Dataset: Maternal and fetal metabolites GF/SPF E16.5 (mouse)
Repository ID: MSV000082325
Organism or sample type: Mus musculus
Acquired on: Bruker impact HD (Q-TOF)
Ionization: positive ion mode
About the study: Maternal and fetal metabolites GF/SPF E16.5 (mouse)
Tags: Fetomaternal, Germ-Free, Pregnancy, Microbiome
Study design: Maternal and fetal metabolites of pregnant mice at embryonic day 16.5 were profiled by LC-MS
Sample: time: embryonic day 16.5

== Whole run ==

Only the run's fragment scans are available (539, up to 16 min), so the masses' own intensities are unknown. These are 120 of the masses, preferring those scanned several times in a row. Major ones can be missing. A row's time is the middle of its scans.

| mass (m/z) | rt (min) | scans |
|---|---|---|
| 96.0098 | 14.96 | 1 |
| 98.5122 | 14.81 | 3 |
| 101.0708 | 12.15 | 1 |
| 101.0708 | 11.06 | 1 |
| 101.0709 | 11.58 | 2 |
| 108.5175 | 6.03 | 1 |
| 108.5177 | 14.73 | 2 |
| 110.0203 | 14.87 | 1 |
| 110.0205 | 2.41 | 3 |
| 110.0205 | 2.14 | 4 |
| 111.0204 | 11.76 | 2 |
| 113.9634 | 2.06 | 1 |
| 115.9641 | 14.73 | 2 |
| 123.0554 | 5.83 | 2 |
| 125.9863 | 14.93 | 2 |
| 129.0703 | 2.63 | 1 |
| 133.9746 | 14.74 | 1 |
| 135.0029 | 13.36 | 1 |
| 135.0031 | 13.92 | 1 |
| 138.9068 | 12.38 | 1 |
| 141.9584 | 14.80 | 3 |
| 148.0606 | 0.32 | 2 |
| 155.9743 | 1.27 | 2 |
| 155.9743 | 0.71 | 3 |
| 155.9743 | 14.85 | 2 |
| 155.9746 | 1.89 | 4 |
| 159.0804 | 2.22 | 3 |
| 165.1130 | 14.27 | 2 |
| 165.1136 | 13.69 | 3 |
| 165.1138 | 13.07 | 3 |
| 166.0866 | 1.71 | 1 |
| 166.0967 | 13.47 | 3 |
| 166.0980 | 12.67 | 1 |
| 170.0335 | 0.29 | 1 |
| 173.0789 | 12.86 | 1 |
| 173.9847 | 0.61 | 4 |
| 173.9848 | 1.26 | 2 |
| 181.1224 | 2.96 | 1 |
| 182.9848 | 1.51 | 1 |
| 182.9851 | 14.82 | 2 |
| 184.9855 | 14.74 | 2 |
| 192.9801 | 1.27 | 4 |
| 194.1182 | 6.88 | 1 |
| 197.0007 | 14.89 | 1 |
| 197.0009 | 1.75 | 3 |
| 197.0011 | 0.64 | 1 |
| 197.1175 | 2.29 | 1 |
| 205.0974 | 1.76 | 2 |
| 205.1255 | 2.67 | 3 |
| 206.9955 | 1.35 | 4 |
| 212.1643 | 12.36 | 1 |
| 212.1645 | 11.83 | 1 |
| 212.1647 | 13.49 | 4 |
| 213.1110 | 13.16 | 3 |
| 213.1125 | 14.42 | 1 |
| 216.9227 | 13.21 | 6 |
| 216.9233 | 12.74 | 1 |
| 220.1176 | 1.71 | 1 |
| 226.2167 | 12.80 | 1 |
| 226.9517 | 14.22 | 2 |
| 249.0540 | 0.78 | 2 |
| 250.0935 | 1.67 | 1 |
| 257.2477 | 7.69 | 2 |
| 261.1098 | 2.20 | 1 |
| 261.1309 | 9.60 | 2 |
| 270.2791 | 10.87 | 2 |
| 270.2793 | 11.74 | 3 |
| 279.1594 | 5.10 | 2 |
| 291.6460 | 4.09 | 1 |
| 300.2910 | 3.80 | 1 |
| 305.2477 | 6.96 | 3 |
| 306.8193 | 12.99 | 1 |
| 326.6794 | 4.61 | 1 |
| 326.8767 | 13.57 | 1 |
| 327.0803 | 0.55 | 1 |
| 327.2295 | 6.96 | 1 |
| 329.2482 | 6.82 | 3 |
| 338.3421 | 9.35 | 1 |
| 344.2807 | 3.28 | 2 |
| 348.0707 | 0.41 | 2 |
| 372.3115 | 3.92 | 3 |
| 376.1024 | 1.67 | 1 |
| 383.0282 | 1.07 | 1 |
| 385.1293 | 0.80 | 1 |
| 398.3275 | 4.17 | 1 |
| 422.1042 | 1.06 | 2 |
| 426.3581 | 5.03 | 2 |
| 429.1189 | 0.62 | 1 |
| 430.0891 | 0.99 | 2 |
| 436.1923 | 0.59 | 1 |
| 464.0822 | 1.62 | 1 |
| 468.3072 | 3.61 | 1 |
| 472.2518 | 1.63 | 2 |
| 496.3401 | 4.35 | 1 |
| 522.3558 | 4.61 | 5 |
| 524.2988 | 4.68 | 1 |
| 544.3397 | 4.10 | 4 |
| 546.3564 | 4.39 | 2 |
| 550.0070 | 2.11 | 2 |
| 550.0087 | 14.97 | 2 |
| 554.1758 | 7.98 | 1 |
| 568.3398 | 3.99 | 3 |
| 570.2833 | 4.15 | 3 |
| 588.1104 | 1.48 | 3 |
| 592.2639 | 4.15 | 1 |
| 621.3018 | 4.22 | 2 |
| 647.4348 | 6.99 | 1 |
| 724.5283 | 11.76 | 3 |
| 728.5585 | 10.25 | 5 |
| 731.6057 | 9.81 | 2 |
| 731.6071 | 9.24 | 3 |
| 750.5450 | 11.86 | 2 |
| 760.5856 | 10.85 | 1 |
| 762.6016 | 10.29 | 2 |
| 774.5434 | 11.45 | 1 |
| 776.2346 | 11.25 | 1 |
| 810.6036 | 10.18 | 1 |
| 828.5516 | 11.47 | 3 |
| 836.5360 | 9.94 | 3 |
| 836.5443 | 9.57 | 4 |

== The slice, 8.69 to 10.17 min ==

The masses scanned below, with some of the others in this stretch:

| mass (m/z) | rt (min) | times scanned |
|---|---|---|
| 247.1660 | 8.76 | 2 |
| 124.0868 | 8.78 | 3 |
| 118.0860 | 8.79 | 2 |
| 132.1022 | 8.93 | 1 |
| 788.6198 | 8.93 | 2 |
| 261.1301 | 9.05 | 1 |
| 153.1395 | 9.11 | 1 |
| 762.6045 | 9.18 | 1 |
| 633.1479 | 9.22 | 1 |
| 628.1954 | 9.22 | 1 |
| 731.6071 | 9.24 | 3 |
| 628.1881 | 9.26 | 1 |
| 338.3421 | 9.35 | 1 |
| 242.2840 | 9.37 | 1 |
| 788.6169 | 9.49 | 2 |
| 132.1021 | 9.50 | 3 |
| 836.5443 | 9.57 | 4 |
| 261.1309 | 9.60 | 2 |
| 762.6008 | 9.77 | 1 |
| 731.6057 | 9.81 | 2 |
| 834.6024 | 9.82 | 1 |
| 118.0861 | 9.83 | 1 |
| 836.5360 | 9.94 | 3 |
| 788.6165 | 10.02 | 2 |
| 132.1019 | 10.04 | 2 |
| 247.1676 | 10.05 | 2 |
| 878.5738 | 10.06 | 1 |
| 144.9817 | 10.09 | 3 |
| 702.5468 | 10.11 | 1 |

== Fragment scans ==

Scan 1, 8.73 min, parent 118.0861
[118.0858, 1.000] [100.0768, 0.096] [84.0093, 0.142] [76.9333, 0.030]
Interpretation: Ion formula probably C5H12NO2+. A better scan would help confirm this.

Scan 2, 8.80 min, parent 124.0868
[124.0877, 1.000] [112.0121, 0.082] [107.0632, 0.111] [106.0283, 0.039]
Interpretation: Likely formula C6H9N3 ([M+H]+, ion C6H10N3+).

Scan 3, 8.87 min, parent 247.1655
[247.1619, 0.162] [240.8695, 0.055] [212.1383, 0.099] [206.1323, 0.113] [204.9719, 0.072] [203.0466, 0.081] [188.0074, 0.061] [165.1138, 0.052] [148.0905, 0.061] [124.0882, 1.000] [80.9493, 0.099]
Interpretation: Ion formula probably C11H23N2O4+. (p = 0.51)

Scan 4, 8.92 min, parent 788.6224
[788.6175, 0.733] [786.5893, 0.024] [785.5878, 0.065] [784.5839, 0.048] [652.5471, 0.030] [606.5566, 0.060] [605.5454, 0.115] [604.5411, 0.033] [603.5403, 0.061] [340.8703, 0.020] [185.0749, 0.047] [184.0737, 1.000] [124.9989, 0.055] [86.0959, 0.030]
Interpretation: Likely formula C44H86NO8P ([M+H]+, ion C44H87NO8P+). (p = 0.93). Likely class: Glycerophospholipids.
Assigned peaks:
- 788.6175 = C44H87NO8P+ (precursor)
- 605.5454 = C39H73O4+
- 184.0737 = C5H15NO4P+
- 124.9989 = C2H6O4P+

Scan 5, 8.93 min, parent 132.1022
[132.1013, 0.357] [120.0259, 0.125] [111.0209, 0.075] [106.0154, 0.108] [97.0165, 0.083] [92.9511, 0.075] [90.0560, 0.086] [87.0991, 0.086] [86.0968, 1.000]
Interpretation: Likely formula C6H13NO2 ([M+H]+, ion C6H14NO2+). (p = 0.92). Likely class: Carboxylic acids and derivatives. A better scan would help confirm this.
Assigned peaks:
- 132.1013 = C6H14NO2+ (precursor)
- 86.0968 = C5H12N+
Structure candidates for C6H13NO2 [M+H]+, most likely first:
- Leucine, CC(C)CC(N)C(=O)O (0.16)
- Isoleucine, CCC(C)C(N)C(=O)O (0.03)
- other (0.81)

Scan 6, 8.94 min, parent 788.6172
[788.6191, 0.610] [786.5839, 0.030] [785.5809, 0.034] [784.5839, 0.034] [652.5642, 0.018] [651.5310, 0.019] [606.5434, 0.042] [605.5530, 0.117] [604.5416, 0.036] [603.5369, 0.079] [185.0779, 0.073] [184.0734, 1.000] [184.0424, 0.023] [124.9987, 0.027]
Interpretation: phosphatidylcholine; PC 36:1; C44H86NO8P; [M+H]+.
Assigned peaks:
- 788.6191 = C44H87NO8P+ (precursor)
- 606.5434 = C38H72NO4+
- 184.0734 = C5H15NO4P+

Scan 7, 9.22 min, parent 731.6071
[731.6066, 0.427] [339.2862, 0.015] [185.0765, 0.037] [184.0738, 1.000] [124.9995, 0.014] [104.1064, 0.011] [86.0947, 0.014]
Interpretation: sphingomyelin; SM 36:1;O2; C41H83N2O6P; [M+H]+. Sum composition; the individual chains are not resolved.

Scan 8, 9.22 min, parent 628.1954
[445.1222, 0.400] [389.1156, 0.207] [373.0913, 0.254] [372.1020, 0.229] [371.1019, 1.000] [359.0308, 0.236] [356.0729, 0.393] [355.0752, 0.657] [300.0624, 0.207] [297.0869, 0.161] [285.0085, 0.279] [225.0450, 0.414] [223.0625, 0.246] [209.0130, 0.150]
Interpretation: Reads as siloxane background ion. A better scan would help confirm this. (p = 0.93)

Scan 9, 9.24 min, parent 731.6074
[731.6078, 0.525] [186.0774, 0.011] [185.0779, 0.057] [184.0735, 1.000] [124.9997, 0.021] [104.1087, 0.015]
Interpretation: Fragments are those of a sphingomyelin. Mass fits SM 36:1;O2, C41H83N2O6P, as [M+H]+.
Assigned peaks:
- 731.6078 = C41H84N2O6P+ (precursor)
- 184.0735 = C5H15NO4P+

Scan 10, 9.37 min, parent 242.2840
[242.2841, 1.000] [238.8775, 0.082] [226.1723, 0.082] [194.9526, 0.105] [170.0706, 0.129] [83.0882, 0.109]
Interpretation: The ion is C16H36N+.

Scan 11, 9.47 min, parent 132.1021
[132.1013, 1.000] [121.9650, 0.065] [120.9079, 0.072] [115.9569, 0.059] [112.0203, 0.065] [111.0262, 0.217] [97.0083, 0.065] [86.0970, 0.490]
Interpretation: The ion is C6H14NO2+. A better scan would help confirm this.

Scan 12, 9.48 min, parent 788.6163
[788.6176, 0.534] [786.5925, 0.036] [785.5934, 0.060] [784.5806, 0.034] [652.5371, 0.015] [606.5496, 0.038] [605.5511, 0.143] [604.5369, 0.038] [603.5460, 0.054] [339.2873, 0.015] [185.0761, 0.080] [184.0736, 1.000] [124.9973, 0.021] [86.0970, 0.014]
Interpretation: Fragments are those of a phosphatidylcholine. Mass fits PC 36:1, C44H86NO8P, as [M+H]+.
Assigned peaks:
- 788.6176 = C44H87NO8P+ (precursor)
- 184.0736 = C5H15NO4P+

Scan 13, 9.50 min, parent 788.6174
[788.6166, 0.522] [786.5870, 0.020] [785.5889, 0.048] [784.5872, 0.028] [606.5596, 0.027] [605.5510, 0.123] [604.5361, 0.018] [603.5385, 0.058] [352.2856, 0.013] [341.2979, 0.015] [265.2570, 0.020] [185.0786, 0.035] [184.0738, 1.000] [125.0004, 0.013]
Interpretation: phosphatidylcholine; PC 36:1; C44H86NO8P; [M+H]+.

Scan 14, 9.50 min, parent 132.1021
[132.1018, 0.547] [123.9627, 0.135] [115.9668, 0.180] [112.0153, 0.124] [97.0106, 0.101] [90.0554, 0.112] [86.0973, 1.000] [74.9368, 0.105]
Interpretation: Likely formula C6H13NO2 ([M+H]+, ion C6H14NO2+). (p = 0.93). Likely class: Carboxylic acids and derivatives. A better scan would help confirm this.
Assigned peaks:
- 132.1018 = C6H14NO2+ (precursor)
- 90.0554 = C3H8NO2+
- 86.0973 = C5H12N+
Structure candidates for C6H13NO2 [M+H]+, most likely first:
- Leucine, CC(C)CC(N)C(=O)O (0.47)
- Isoleucine, CCC(C)C(N)C(=O)O (0.06)
- other (0.47)

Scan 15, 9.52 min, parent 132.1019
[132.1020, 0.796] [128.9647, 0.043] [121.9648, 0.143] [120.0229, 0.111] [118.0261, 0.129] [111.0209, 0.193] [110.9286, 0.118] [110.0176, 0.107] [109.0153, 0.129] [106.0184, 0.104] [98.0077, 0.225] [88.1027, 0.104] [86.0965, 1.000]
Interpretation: Likely formula C6H13NO2 ([M+H]+, ion C6H14NO2+).

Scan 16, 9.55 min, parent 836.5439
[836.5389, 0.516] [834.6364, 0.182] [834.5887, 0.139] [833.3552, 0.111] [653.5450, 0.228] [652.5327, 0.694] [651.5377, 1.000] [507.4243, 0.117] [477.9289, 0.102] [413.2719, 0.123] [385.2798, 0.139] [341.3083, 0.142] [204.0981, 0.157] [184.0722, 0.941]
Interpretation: Ion formula probably C46H79NO10P+.

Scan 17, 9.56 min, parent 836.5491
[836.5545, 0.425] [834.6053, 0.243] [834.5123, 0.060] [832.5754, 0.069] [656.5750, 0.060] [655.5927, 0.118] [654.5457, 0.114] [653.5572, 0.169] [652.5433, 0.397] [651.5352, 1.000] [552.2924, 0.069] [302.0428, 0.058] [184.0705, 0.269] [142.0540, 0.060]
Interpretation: Likely formula C46H78NO10P ([M+H]+, ion C46H79NO10P+). (p = 0.88). Likely class: Glycerophospholipids. A better scan would help confirm this.
Assigned peaks:
- 655.5927 = C43H77NO3+•
- 652.5433 = C39H75NO4P+
- 552.2924 = C25H47NO10P+

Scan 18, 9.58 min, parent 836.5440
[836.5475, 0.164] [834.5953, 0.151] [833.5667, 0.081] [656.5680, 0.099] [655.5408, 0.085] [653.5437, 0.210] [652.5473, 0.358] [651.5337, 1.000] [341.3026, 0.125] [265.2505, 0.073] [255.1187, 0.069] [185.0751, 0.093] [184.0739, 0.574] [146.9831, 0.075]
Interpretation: Probably PS 40:6, C46H78NO10P, as [M+H]+. (p = 0.86).
Assigned peaks:
- 836.5475 = C46H79NO10P+ (precursor)
- 652.5473 = C39H74NO6+
- 341.3026 = C21H41O3+
- 265.2505 = C18H33O+
- 146.9831 = C4H4O4P+

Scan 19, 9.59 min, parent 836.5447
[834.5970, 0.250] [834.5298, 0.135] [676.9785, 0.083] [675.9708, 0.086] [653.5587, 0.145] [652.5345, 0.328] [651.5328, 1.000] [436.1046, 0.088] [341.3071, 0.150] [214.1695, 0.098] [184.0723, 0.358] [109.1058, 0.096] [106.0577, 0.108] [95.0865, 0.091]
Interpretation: Fragments are those of a phosphatidylserine. Mass fits PS 40:6, C46H78NO10P, as [M+H]+. Sum composition; the individual chains are not resolved.
Assigned peaks:
- 341.3071 = C24H39N+•

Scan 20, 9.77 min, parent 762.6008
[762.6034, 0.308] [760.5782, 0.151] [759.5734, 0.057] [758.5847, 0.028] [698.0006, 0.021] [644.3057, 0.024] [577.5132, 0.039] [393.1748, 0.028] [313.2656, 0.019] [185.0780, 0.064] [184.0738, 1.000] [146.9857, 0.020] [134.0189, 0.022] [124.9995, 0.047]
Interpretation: Lipid: PC 34:0 (C42H84NO8P, [M+H]+). Only the total of carbons and double bonds is known.
Assigned peaks:
- 762.6034 = C42H85NO8P+ (precursor)
- 124.9995 = C2H6O4P+

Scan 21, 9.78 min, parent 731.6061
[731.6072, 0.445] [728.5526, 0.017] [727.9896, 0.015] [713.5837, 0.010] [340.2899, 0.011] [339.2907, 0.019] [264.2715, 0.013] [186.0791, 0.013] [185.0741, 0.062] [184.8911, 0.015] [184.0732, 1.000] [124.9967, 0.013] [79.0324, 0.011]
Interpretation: SM 36:1;O2, C41H83N2O6P, [M+H]+; sphingomyelin by its class-specific fragments. Only the total of carbons and double bonds is known.
Assigned peaks:
- 731.6072 = C41H84N2O6P+ (precursor)
- 184.0732 = C5H15NO4P+

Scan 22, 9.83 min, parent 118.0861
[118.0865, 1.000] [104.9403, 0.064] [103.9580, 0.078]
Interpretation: Ion formula probably C5H12NO2+.

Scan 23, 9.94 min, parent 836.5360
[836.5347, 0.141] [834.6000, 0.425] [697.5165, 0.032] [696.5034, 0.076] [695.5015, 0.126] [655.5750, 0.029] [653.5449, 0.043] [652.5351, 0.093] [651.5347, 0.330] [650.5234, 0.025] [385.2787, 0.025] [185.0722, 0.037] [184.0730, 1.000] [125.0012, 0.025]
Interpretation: Likely formula C46H78NO10P ([M+H]+, ion C46H79NO10P+). (p = 0.93). Likely class: Glycerophospholipids.
Assigned peaks:
- 836.5347 = C46H79NO10P+ (precursor)
- 184.0730 = C5H15NO4P+

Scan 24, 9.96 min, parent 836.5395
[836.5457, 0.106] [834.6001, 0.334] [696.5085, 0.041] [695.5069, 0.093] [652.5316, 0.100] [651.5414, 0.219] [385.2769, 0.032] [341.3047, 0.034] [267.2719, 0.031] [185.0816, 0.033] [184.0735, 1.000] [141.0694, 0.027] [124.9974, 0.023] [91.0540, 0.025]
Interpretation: Likely formula C46H78NO10P ([M+H]+, ion C46H79NO10P+). (p = 0.93). Likely class: Glycerophospholipids.
Assigned peaks:
- 836.5457 = C46H79NO10P+ (precursor)
- 184.0735 = C5H15NO4P+

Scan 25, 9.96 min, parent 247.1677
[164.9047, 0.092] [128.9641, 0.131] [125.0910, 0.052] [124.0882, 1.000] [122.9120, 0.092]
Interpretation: Ion formula probably C12H19N6+. A better scan would help confirm this.

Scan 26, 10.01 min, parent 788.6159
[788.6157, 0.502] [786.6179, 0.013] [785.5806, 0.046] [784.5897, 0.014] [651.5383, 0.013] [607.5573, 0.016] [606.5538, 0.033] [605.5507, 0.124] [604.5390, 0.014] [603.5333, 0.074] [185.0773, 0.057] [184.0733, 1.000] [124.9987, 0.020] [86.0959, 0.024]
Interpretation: [M+H]+ of PC 36:1, C44H86NO8P (rule-based lipid annotation).
Assigned peaks:
- 788.6157 = C44H87NO8P+ (precursor)
- 605.5507 = C39H73O4+
- 603.5333 = C39H71O4+
- 184.0733 = C5H15NO4P+

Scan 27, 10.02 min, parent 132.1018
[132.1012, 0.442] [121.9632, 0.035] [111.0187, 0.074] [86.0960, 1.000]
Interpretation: [M+H]+ of C6H13NO2; a weak lead is Leucine, CC(C)CC(N)C(=O)O or something close to it. (p = 0.54). Likely class: Carboxylic acids and derivatives.
Assigned peaks:
- 132.1012 = C6H14NO2+ (precursor)
- 86.0960 = C5H12N+

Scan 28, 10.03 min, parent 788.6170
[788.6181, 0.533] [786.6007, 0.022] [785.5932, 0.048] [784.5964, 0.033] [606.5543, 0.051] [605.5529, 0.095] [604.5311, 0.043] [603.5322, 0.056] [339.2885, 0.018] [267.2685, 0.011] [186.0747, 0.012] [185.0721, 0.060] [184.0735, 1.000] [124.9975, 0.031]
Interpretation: Fragments are those of a phosphatidylcholine. Mass fits PC 36:1, C44H86NO8P, as [M+H]+.
Assigned peaks:
- 788.6181 = C44H87NO8P+ (precursor)
- 606.5543 = C35H77NO4P+
- 604.5311 = C38H70NO4+
- 603.5322 = C39H71O4+
- 184.0735 = C5H15NO4P+

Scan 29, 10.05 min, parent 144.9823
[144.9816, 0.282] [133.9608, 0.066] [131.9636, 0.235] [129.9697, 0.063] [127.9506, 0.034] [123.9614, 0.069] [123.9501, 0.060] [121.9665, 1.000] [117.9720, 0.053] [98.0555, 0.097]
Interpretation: Reads as inorganic or metal-containing ion. (p = 0.80)

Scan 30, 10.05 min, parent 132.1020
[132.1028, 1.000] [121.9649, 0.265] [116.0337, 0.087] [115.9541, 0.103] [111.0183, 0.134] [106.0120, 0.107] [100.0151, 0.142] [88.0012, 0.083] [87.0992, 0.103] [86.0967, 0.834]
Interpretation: Likely formula C6H13NO2 ([M+H]+, ion C6H14NO2+).

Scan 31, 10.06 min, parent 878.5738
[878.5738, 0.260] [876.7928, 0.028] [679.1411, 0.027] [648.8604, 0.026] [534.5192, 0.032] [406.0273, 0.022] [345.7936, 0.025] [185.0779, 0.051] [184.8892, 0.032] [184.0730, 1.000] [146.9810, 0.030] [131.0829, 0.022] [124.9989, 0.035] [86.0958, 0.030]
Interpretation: Ion formula probably C52H81NO8P+. (p = 0.79). Likely class: Glycerophospholipids.
Assigned peaks:
- 878.5738 = C52H81NO8P+ (precursor)
- 184.0730 = C5H15NO4P+

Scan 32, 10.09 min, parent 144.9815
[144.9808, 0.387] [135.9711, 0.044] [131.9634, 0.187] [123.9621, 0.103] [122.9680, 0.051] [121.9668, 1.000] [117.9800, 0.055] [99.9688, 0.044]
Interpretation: Reads as inorganic or metal-containing ion. (p = 0.80)

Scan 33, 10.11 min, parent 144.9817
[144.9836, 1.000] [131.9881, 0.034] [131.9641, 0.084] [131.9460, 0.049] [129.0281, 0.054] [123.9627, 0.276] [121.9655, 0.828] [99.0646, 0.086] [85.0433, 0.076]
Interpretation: Reads as inorganic or metal-containing ion. (p = 0.80)

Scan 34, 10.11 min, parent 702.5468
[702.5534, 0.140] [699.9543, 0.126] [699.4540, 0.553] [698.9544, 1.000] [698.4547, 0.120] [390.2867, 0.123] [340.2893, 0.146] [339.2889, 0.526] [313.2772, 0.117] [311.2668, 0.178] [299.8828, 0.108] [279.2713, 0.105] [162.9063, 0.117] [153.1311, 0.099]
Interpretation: Ion formula probably C39H77NO7P+. A better scan would help confirm this. Much of the strong signal is not assigned to this ion.

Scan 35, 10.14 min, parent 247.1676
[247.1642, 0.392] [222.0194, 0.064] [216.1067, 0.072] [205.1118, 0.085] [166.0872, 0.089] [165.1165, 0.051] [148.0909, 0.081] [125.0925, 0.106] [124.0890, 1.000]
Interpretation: The ion is C12H19N6+. A better scan would help confirm this. Much of the strong signal is not assigned to this ion.

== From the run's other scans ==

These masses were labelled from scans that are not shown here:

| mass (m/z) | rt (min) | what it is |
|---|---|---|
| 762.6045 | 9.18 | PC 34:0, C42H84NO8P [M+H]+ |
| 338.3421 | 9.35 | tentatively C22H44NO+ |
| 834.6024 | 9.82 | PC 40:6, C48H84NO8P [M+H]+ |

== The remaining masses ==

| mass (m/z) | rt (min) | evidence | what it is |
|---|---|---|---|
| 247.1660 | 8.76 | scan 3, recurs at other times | tentatively C11H23N2O4+ (perhaps background, or a peak's tail) |
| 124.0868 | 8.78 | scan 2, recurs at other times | probably C6H9N3 [M+H]+ (perhaps background, or a peak's tail) |
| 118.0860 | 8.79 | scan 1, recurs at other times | tentatively C5H12NO2+ (perhaps background, or a peak's tail) |
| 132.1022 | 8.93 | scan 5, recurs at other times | probably C6H13NO2 [M+H]+ (perhaps background, or a peak's tail) |
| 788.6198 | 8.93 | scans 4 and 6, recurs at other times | PC 36:1, C44H86NO8P [M+H]+ (perhaps background, or a peak's tail) |
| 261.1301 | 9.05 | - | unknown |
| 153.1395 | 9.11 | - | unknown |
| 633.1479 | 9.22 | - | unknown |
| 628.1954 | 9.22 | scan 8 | probably a siloxane background ion |
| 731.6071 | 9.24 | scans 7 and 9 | SM 36:1;O2, C41H83N2O6P [M+H]+ |
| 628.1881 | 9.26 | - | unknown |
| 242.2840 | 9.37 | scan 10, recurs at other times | probably C16H36N+ (perhaps background, or a peak's tail) |
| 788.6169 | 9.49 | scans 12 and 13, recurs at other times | PC 36:1, C44H86NO8P [M+H]+ (perhaps background, or a peak's tail) |
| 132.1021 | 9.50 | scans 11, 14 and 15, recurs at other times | probably C6H13NO2 [M+H]+ (perhaps background, or a peak's tail) |
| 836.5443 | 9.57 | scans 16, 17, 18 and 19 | likely PS 40:6, C46H78NO10P [M+H]+ |
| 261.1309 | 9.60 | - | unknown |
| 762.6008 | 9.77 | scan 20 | PC 34:0, C42H84NO8P [M+H]+ |
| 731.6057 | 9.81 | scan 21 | SM 36:1;O2, C41H83N2O6P [M+H]+ |
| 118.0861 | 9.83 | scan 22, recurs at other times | tentatively C5H12NO2+ (perhaps background, or a peak's tail) |
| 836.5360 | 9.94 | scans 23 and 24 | probably C46H78NO10P [M+H]+ |
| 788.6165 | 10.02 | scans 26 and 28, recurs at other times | PC 36:1, C44H86NO8P [M+H]+ (perhaps background, or a peak's tail) |
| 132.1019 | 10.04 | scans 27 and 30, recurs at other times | tentatively Leucine or an isomer, C6H13NO2 [M+H]+ (perhaps background, or a peak's tail) |
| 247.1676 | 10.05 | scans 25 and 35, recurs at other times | tentatively C12H19N6+ (perhaps background, or a peak's tail) |
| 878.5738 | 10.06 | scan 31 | tentatively C52H81NO8P+ |
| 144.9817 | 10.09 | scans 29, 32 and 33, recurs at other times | probably an inorganic or metal-containing ion (perhaps background, or a peak's tail) |
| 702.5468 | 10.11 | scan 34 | tentatively C39H77NO7P+ (the spectrum may be mixed) |